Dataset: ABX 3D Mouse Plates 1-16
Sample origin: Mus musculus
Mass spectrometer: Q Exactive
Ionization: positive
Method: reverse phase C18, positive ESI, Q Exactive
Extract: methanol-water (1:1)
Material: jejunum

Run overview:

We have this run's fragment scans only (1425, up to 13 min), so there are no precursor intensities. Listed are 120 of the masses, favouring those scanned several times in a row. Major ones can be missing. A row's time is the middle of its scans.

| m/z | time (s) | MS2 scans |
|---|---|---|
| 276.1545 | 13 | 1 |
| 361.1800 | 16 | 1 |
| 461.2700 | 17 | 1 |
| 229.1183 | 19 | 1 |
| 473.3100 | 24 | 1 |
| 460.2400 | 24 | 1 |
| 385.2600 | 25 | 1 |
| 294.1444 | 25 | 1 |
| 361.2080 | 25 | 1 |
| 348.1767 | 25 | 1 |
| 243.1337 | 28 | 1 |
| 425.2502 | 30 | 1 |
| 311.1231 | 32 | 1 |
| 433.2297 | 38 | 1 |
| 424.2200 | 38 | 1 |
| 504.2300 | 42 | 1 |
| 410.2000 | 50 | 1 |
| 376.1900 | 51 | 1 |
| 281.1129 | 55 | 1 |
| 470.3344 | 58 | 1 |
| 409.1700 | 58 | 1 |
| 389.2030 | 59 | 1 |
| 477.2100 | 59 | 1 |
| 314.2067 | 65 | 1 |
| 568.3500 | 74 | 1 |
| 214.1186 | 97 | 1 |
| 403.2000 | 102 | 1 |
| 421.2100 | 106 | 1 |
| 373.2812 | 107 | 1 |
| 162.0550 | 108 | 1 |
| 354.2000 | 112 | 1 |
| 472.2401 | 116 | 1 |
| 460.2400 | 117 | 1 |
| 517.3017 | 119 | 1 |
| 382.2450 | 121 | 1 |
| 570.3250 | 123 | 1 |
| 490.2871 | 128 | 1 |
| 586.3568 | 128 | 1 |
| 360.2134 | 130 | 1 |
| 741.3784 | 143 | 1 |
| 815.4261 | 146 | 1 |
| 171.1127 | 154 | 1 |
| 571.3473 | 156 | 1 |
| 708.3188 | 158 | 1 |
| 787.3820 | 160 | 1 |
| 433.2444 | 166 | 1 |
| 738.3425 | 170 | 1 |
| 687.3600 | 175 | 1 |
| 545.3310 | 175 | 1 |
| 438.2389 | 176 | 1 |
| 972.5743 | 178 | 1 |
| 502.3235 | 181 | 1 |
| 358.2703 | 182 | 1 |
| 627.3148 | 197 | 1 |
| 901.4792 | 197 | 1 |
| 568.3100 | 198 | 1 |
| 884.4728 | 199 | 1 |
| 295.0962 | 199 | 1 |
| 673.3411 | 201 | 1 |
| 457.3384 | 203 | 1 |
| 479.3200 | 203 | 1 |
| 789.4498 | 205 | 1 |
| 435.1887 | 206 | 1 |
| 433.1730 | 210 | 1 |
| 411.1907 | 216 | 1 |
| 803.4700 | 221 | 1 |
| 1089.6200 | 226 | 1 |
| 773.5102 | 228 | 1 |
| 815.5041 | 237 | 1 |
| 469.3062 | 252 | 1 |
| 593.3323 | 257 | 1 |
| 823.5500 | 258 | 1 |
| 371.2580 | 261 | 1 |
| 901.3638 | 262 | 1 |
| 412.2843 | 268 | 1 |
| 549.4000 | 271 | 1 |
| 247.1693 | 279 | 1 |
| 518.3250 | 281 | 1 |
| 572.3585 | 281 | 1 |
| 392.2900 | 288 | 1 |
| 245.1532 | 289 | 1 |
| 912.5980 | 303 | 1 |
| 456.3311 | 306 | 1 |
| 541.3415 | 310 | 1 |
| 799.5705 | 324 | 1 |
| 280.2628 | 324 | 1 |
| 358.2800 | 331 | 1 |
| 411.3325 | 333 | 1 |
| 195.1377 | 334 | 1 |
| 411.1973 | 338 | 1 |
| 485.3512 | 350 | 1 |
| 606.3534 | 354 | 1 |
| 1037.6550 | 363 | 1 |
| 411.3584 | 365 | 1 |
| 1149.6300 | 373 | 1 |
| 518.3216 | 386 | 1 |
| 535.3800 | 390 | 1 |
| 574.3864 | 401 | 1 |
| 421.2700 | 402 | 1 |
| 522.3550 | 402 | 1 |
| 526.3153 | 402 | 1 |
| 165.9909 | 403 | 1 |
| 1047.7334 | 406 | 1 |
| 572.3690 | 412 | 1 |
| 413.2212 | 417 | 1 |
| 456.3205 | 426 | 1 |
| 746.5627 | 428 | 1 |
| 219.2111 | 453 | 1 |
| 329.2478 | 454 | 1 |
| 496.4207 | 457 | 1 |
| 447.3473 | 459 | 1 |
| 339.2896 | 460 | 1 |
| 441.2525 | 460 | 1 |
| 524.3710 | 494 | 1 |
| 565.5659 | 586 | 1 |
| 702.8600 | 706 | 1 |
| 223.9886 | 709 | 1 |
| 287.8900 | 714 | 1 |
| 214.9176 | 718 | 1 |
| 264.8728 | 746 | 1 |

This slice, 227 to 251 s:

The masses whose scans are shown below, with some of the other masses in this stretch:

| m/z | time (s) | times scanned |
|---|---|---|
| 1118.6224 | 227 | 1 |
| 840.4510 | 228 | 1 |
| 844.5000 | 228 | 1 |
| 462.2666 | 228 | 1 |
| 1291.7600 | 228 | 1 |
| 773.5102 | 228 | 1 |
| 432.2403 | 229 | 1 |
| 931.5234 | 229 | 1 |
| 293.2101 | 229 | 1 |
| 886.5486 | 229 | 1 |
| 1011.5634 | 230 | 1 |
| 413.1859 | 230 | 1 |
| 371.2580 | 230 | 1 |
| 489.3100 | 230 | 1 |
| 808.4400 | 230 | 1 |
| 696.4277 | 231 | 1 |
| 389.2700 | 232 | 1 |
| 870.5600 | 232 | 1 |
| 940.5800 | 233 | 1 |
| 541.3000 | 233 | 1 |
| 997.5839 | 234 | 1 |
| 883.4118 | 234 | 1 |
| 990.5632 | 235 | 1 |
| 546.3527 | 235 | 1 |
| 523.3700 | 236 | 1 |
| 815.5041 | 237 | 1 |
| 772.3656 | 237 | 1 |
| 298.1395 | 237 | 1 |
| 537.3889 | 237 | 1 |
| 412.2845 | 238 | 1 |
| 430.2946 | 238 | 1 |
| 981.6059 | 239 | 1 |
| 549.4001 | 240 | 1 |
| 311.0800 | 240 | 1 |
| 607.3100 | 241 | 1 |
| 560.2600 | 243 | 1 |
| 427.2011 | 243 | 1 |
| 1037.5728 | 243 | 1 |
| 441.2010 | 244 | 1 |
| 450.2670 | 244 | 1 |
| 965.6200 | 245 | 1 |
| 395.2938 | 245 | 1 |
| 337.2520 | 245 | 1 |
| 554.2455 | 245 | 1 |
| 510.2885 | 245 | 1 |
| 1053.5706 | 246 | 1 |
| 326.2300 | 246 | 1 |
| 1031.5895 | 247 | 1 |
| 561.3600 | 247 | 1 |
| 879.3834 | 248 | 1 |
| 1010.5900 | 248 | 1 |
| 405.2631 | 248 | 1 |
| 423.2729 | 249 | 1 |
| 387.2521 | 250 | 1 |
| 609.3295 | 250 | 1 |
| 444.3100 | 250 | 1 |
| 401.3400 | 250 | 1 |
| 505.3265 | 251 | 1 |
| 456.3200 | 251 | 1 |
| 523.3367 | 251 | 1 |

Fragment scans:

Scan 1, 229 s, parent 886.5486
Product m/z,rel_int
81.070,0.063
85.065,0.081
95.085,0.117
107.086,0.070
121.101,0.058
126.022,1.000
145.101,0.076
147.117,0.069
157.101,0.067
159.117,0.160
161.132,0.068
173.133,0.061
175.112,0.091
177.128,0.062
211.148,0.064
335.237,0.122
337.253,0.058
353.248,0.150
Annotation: By mass alone: 173.133 C13H17+, 161.132 C12H17+, 159.117 C12H15+, 157.101 C12H13+, 147.117 C11H15+, 145.101 C11H13+, 121.101 C9H13+, 107.086 C8H11+, 95.085 C7H11+, 85.065 C5H9O+, 81.070 C6H9+.

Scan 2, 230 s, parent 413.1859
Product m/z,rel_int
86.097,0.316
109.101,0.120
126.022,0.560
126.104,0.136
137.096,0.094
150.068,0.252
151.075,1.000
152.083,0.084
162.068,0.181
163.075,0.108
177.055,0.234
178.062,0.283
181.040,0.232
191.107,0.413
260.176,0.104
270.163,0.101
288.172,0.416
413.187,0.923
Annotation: By mass alone: 137.096 C9H13O+, 109.101 C8H13+, 86.097 C5H12N+.

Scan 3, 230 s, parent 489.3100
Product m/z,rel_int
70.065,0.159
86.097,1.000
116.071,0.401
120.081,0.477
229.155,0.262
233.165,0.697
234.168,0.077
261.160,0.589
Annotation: By mass alone: 120.081 C8H10N+, 116.071 C5H10NO2+, 86.097 C5H12N+, 70.065 C4H8N+. Formula candidates: C31H41N2O3+ 0.30.

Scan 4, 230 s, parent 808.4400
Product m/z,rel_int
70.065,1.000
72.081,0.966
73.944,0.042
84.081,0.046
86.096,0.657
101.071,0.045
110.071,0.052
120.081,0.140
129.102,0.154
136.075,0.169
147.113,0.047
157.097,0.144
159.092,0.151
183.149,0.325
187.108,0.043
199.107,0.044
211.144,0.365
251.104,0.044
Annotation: By mass alone: 159.092 C10H11N2+, 157.097 C7H13N2O2+, 120.081 C8H10N+, 110.071 C5H8N3+, 86.096 C5H12N+, 72.081 C4H10N+, 70.065 C4H8N+.

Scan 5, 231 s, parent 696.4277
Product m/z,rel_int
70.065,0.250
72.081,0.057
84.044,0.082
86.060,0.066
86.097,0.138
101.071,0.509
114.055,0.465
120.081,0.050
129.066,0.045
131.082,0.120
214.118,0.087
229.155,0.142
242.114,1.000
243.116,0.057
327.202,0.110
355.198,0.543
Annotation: Best ion formula, uncertain: C33H58N7O9+. (p = 0.69).
Peaks:
70.065: C4H8N+
72.081: C4H10N+
84.044: C4H6NO+
86.060: C4H8NO+
86.097: C5H12N+
101.071: C4H9N2O+
114.055: C5H8NO2+
120.081: C8H10N+
129.066: C5H9N2O2+
131.082: C5H11N2O2+
214.118: C9H16N3O3+
229.155: C11H21N2O3+
242.114: C10H16N3O4+

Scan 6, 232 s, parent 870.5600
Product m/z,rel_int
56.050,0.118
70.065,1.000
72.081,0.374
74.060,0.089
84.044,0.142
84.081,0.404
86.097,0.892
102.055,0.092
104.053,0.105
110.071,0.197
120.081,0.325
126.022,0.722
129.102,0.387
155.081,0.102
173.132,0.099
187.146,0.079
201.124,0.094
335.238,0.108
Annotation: By mass alone: 173.132 C13H17+, 155.081 C7H11N2O2+, 120.081 C8H10N+, 110.071 C5H8N3+, 102.055 C4H8NO2+, 86.097 C5H12N+, 84.081 C5H10N+, 84.044 C4H6NO+, 74.060 C3H8NO+, 72.081 C4H10N+, 70.065 C4H8N+, 56.050 C3H6N+.

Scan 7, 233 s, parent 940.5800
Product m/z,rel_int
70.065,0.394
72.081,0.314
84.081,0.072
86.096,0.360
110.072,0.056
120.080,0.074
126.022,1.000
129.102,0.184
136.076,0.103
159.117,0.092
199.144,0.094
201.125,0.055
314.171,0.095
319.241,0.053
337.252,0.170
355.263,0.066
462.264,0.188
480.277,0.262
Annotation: By mass alone: 159.117 C12H15+, 136.076 C8H10NO+, 120.080 C8H10N+, 86.096 C5H12N+, 84.081 C5H10N+, 72.081 C4H10N+, 70.065 C4H8N+.

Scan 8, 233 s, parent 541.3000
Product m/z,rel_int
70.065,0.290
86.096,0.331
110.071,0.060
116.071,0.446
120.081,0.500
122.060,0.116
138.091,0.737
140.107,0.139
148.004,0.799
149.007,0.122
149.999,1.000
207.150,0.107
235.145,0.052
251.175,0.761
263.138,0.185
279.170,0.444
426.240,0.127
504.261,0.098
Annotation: Best ion formula, uncertain: C29H41N4O6+. This scan alone may not settle the call. (p = 0.69).
Peaks:
70.065: C4H8N+
86.096: C5H12N+
110.071: C5H8N3+
116.071: C5H10NO2+
120.081: C8H10N+
122.060: C7H8NO+
138.091: C8H12NO+
140.107: C8H14NO+
207.150: C12H19N2O+
235.145: C13H19N2O2+
251.175: C14H23N2O2+
263.138: C14H19N2O3+
279.170: C15H23N2O3+

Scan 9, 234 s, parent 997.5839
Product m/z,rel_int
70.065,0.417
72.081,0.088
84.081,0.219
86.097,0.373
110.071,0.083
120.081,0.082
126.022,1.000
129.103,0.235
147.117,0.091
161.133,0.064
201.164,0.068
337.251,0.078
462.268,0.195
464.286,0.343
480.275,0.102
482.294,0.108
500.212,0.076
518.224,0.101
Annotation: By mass alone: 161.133 C12H17+, 147.117 C11H15+, 120.081 C8H10N+, 110.071 C5H8N3+, 86.097 C5H12N+, 84.081 C5H10N+, 72.081 C4H10N+, 70.065 C4H8N+.

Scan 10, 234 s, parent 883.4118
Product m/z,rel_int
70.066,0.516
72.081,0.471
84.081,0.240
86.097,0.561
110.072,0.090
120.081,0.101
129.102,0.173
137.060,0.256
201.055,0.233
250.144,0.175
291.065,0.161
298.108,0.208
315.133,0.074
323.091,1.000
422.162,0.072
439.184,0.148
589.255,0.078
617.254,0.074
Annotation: By mass alone: 137.060 C8H9O2+, 120.081 C8H10N+, 110.072 C5H8N3+, 86.097 C5H12N+, 84.081 C5H10N+, 72.081 C4H10N+, 70.066 C4H8N+.

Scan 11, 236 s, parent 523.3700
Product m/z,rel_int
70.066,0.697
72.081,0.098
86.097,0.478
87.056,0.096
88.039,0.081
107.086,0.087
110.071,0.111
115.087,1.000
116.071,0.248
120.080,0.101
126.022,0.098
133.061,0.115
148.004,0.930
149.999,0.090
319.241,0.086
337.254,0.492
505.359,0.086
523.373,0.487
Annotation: By mass alone: 120.080 C8H10N+, 116.071 C5H10NO2+, 115.087 C5H11N2O+, 110.071 C5H8N3+, 107.086 C8H11+, 88.039 C3H6NO2+, 87.056 C3H7N2O+, 86.097 C5H12N+, 72.081 C4H10N+, 70.066 C4H8N+.

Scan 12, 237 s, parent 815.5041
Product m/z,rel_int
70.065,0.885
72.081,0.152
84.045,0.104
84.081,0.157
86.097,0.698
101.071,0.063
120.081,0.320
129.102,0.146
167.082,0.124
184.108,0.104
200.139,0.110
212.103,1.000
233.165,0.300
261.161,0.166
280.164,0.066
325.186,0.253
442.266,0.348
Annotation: By mass alone: 167.082 C8H11N2O2+, 120.081 C8H10N+, 101.071 C4H9N2O+, 86.097 C5H12N+, 84.081 C5H10N+, 84.045 C4H6NO+, 72.081 C4H10N+, 70.065 C4H8N+.

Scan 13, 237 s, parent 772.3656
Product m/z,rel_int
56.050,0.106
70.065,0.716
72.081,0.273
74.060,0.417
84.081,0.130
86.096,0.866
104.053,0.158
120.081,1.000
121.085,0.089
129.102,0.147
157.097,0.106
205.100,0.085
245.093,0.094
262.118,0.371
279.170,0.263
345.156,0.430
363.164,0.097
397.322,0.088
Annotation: Ion formula C37H54N7O9S+; adduct and structure open. (p = 0.98). Likely class: Carboxylic acids and derivatives.
Peaks:
56.050: C3H6N+
70.065: C4H8N+
72.081: C4H10N+
74.060: C3H8NO+
84.081: C5H10N+
86.096: C5H12N+
104.053: C4H10NS+
120.081: C8H10N+
157.097: C7H13N2O2+
245.093: C13H13N2O3+
262.118: C13H16N3O3+
279.170: C15H23N2O3+
397.322: C26H41N2O+

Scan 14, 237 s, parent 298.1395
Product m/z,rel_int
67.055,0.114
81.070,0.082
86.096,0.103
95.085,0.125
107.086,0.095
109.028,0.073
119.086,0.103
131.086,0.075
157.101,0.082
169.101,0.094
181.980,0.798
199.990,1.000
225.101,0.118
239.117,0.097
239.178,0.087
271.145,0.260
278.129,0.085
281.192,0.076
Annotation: Best ion formula, uncertain: C13H20N3O5+. The call may need more than this one scan. Some main peaks are unassigned, so the spectrum may be mixed.

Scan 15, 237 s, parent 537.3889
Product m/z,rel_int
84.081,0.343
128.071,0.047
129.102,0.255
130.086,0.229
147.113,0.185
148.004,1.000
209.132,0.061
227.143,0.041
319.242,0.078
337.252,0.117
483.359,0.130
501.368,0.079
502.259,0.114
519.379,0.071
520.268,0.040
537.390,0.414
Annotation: [M+H]+ of C30H52N2O6; probably Lys-CA, CC(CCC(=O)NC(CCCCN)C(=O)O)C1CCC2C3C(O)CC4CC(O)CCC4(C)C3CC(O)C12C or a near isomer. (p = 0.82). Likely class: Steroids and steroid derivatives.
Ranked candidates for C30H52N2O6 [M+H]+:
Lys-CA, CC(CCC(=O)NC(CCCCN)C(=O)O)C1CCC2C3C(O)CC4CC(O)CCC4(C)C3CC(O)C12C (0.31)
not listed (0.69)
Peaks:
84.081: C5H10N+
128.071: C6H10NO2+
130.086: C6H12NO2+
147.113: C6H15N2O2+
209.132: C16H17+
227.143: C16H19O+
483.359: C30H47N2O3+ (loss of 3 H2O)
501.368: C30H49N2O4+ (loss of 2 H2O)
519.379: C30H51N2O5+ (loss of H2O)
537.390: C30H53N2O6+ precursor

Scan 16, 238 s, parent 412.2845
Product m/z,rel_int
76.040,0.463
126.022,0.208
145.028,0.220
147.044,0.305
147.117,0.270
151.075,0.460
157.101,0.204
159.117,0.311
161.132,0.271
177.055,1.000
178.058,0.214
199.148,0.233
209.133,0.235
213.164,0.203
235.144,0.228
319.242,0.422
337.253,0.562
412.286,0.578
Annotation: C26H38NO3+; most likely C26H41NO5 as [M+H-2H2O]+. No structure assigned. (p = 0.84). Likely class: Steroids and steroid derivatives.
Peaks:
76.040: C2H6NO2+
145.028: C9H5O2+
147.044: C9H7O2+
147.117: C11H15+
151.075: C9H11O2+
157.101: C12H13+
159.117: C12H15+
161.132: C12H17+
177.055: C10H9O3+
199.148: C15H19+
209.133: C16H17+
213.164: C16H21+
319.242: C24H31+ (loss of C2H7NO3)
337.253: C24H33O+ (loss of C2H5NO2)
412.286: C26H38NO3+ precursor

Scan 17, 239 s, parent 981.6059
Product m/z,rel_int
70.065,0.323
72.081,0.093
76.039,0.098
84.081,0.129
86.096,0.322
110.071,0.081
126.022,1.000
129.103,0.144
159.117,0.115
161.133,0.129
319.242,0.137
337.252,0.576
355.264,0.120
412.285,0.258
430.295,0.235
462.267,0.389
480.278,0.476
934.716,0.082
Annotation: By mass alone: 161.133 C12H17+, 159.117 C12H15+, 110.071 C5H8N3+, 86.096 C5H12N+, 84.081 C5H10N+, 76.039 C2H6NO2+, 72.081 C4H10N+, 70.065 C4H8N+.

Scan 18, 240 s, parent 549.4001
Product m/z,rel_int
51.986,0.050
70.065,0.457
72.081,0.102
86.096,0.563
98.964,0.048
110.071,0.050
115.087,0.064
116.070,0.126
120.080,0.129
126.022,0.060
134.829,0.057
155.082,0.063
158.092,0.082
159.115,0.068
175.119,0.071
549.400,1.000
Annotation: Best ion formula, uncertain: C30H53N4O5+. (p = 0.72).
Ranked candidates for C30H52N4O5 [M+H]+:
Arg-HDCA, CC(CCC(=O)NC(CCCNC(=N)N)C(=O)O)C1CCC2C3CC(O)C4CC(O)CCC4(C)C3CCC12C (in silico) (0.07)
Arg-DCA, CC(CCC(=O)NC(CCCNC(=N)N)C(=O)O)C1CCC2C3CCC4CC(O)CCC4(C)C3CC(O)C12C (0.06)
not listed (0.87)
Peaks:
70.065: C4H8N+
72.081: C4H10N+
86.096: C5H12N+
110.071: C5H8N3+
115.087: C5H11N2O+
116.070: C5H10NO2+
120.080: C8H10N+
155.082: C7H11N2O2+
158.092: C6H12N3O2+
175.119: C6H15N4O2+
549.400: C30H53N4O5+ precursor

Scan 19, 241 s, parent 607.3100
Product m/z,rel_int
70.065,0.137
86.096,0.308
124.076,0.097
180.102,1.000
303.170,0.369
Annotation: C33H43N4O7+; most likely C33H42N4O7 as [M+H]+. No structure assigned. This scan alone may not settle the call. (p = 0.72).
Peaks:
70.065: C4H8N+
86.096: C5H12N+
124.076: C7H10NO+
180.102: C10H14NO2+
303.170: C17H23N2O3+

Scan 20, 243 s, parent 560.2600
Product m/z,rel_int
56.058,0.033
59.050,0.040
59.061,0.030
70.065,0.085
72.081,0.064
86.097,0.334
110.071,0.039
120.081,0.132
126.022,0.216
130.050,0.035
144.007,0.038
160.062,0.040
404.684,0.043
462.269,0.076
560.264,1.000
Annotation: By mass alone: 160.062 C7H6N5+, 130.050 C5H8NO3+, 120.081 C8H10N+, 110.071 C5H8N3+, 86.097 C5H12N+, 72.081 C4H10N+, 70.065 C4H8N+, 59.061 C2H7N2+, 59.050 C3H7O+.

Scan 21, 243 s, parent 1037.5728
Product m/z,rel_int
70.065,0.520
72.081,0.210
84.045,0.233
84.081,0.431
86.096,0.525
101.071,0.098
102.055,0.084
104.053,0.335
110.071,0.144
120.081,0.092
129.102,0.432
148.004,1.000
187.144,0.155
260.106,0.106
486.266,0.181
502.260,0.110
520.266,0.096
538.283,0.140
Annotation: By mass alone: 120.081 C8H10N+, 110.071 C5H8N3+, 102.055 C4H8NO2+, 101.071 C4H9N2O+, 86.096 C5H12N+, 84.081 C5H10N+, 84.045 C4H6NO+, 72.081 C4H10N+, 70.065 C4H8N+.

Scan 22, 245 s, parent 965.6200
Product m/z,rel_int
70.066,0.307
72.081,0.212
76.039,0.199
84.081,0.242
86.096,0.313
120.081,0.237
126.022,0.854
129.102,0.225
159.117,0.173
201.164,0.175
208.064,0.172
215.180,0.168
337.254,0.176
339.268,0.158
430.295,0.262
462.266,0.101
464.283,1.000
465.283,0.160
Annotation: By mass alone: 159.117 C12H15+, 120.081 C8H10N+, 86.096 C5H12N+, 84.081 C5H10N+, 76.039 C2H6NO2+, 72.081 C4H10N+, 70.066 C4H8N+.

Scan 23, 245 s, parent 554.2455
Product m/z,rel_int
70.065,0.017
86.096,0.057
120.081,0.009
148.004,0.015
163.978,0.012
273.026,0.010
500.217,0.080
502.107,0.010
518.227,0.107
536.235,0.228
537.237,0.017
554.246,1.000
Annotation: Neutral losses: H2O to 536.235. By mass alone: 86.096 C5H12N+, 70.065 C4H8N+.

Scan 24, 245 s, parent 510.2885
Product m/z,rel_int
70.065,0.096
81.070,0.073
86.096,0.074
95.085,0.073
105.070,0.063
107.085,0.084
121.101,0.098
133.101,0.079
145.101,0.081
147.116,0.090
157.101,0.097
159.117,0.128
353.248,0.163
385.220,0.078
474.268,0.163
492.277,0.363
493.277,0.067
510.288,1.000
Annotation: Best ion formula, uncertain: C27H44NO6S+. This scan alone may not settle the call. (p = 0.84).
Peaks:
70.065: C4H8N+
81.070: C6H9+
86.096: C5H12N+
95.085: C7H11+
105.070: C8H9+
107.085: C8H11+
121.101: C9H13+
133.101: C10H13+
145.101: C11H13+
147.116: C11H15+
157.101: C12H13+
159.117: C12H15+
353.248: C24H33O2+
385.220: C24H33O2S+
474.268: C27H40NO4S+ (loss of 2 H2O)
492.277: C27H42NO5S+ (loss of H2O)
510.288: C27H44NO6S+ precursor

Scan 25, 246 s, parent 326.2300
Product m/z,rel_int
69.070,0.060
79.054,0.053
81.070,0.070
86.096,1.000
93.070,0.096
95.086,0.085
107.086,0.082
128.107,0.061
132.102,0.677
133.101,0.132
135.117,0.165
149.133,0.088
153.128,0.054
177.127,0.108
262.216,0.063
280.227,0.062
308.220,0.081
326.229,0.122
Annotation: By mass alone: 132.102 C6H14NO2+, 128.107 C7H14NO+, 107.086 C8H11+, 95.086 C7H11+, 93.070 C7H9+, 86.096 C5H12N+, 81.070 C6H9+, 79.054 C6H7+, 69.070 C5H9+. Formula candidates: C16H33NNaO4+ 0.21.

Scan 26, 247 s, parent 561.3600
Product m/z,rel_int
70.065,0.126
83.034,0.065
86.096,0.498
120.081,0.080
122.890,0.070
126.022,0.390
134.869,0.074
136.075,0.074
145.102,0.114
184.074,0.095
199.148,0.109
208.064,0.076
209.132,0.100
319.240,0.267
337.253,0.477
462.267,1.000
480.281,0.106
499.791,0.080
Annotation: By mass alone: 145.102 C11H13+, 120.081 C8H10N+, 86.096 C5H12N+, 70.065 C4H8N+.

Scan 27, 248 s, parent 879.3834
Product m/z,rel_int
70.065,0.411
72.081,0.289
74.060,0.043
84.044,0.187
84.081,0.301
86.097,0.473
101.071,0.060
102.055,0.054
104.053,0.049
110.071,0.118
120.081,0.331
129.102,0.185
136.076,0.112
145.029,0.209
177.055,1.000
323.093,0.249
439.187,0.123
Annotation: By mass alone: 136.076 C8H10NO+, 120.081 C8H10N+, 110.071 C5H8N3+, 102.055 C4H8NO2+, 101.071 C4H9N2O+, 86.097 C5H12N+, 84.081 C5H10N+, 84.044 C4H6NO+, 72.081 C4H10N+, 70.065 C4H8N+.

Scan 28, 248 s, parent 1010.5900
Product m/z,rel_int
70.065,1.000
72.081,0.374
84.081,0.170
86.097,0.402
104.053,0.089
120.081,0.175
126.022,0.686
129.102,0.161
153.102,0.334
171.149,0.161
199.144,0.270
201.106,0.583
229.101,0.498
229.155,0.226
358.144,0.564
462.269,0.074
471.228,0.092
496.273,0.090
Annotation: By mass alone: 153.102 C8H13N2O+, 120.081 C8H10N+, 86.097 C5H12N+, 84.081 C5H10N+, 72.081 C4H10N+, 70.065 C4H8N+.

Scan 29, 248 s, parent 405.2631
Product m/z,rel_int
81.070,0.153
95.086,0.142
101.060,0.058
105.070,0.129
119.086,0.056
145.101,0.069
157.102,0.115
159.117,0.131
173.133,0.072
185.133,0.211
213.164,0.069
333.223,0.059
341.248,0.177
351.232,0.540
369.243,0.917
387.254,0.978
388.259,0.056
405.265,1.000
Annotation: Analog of Dehydrocholic acid (CC(CCC(=O)O)C1CCC2C3C(=O)CC4CC(=O)CCC4(C)C3CC(=O)C12C); mass difference +2.0157, +H2. That gives C24H36O5 ([M+H]+). The scaffold is a hypothesis.
Peaks:
81.070: C6H9+
95.086: C7H11+
101.060: C5H9O2+
105.070: C8H9+
119.086: C9H11+
145.101: C11H13+
157.102: C12H13+
159.117: C12H15+
173.133: C13H17+
185.133: C14H17+
213.164: C16H21+
341.248: C23H33O2+ (loss of CH2O2 + H2O)
351.232: C24H31O2+ (loss of 3 H2O)
369.243: C24H33O3+ (loss of 2 H2O)
387.254: C24H35O4+ (loss of H2O)
405.265: C24H37O5+ precursor

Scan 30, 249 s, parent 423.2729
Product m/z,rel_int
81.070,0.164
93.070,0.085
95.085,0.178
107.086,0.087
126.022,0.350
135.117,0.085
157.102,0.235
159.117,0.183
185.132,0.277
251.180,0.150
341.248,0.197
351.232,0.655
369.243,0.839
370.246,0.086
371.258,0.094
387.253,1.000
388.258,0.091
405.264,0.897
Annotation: C24H39O6+; most likely C24H38O6 as [M+H]+. No structure assigned. (p = 0.86). Likely class: Steroids and steroid derivatives.
Ranked candidates for C24H38O6 [M+H]+:
CC(CCC(=O)O)C1CCC2C3C(O)CC4CC(O)CCC4(C)C3C(=O)C(O)C12C (0.16)
CC(CCC(=O)O)C1CCC2C3C(=O)C(O)C4CC(O)CCC4(C)C3CC(O)C12C (0.13)
not listed (0.71)
Peaks:
81.070: C6H9+
93.070: C7H9+
95.085: C7H11+
107.086: C8H11+
135.117: C10H15+
157.102: C12H13+
159.117: C12H15+
185.132: C14H17+
341.248: C23H33O2+
351.232: C24H31O2+
369.243: C24H33O3+ (loss of 3 H2O)
387.253: C24H35O4+ (loss of 2 H2O)
405.264: C24H37O5+ (loss of H2O)

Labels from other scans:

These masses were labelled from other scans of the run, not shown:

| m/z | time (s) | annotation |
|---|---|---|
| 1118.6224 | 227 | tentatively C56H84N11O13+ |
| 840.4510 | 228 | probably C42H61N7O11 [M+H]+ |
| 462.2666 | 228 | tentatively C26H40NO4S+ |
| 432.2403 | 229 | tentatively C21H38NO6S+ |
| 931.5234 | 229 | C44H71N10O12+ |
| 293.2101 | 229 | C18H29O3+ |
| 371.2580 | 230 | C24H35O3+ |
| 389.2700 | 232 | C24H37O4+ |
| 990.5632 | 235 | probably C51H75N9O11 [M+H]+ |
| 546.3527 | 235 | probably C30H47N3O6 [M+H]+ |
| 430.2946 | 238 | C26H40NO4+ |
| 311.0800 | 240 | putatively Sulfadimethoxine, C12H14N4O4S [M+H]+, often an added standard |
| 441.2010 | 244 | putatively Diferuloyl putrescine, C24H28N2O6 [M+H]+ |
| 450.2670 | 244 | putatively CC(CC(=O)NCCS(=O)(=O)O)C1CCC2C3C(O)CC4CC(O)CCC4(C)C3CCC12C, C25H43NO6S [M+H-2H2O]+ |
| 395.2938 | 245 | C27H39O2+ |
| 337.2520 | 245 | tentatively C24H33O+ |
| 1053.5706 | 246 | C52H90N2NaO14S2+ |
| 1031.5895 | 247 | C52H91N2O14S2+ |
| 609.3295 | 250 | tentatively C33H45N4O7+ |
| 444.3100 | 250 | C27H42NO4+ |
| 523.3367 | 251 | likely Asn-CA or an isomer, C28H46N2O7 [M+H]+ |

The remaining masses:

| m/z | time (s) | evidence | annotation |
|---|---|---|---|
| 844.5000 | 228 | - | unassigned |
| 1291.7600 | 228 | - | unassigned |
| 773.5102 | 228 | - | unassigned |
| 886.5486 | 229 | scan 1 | unassigned |
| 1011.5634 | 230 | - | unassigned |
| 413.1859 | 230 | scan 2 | unassigned |
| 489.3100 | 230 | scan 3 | unassigned |
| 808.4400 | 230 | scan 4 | unassigned |
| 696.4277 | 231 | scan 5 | tentatively C33H58N7O9+ |
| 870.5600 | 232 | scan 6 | unassigned |
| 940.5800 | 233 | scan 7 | unassigned |
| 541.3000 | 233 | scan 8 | tentatively C29H41N4O6+ |
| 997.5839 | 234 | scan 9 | unassigned |
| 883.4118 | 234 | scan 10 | unassigned |
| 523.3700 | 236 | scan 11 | unassigned |
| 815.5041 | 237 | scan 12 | unassigned |
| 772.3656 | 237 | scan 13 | C37H54N7O9S+ |
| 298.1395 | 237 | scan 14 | tentatively C13H20N3O5+ (the spectrum may be mixed) |
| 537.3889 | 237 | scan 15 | likely Lys-CA or an isomer, C30H52N2O6 [M+H]+ |
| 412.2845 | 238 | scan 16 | probably C26H41NO5 [M+H-2H2O]+ |
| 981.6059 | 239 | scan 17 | unassigned |
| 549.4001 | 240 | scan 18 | tentatively C30H53N4O5+ |
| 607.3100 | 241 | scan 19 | probably C33H42N4O7 [M+H]+ |
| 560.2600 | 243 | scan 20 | unassigned |
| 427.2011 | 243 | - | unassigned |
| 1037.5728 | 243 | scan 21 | unassigned |
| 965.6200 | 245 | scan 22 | unassigned |
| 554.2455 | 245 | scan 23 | unassigned |
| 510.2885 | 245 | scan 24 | tentatively C27H44NO6S+ |
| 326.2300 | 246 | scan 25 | unassigned |
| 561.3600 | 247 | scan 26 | unassigned |
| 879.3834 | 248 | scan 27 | unassigned |
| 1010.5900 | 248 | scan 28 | unassigned |
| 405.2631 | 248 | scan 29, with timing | probably [M+H-H2O]+ of the molecule that gives 423.2729 (C24H38O6) |
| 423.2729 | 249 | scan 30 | probably C24H38O6 [M+H]+ |
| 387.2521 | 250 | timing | probably [M+H-2H2O]+ of the molecule that gives 423.2729 (C24H38O6) |
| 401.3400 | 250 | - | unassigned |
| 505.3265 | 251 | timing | probably [M+H-H2O]+ of the molecule that gives 523.3367 (likely Asn-CA or an isomer) |
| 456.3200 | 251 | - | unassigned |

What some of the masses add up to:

- At 249 s, 3 masses probably come from one molecule, C24H38O6: 423.2729 [M+H]+, 405.2631 [M+H-H2O]+ and 387.2521 [M+H-2H2O]+.
- At 251 s, 2 masses probably come from one molecule, likely Asn-CA or an isomer (C28H46N2O7): 523.3367 [M+H]+ and 505.3265 [M+H-H2O]+.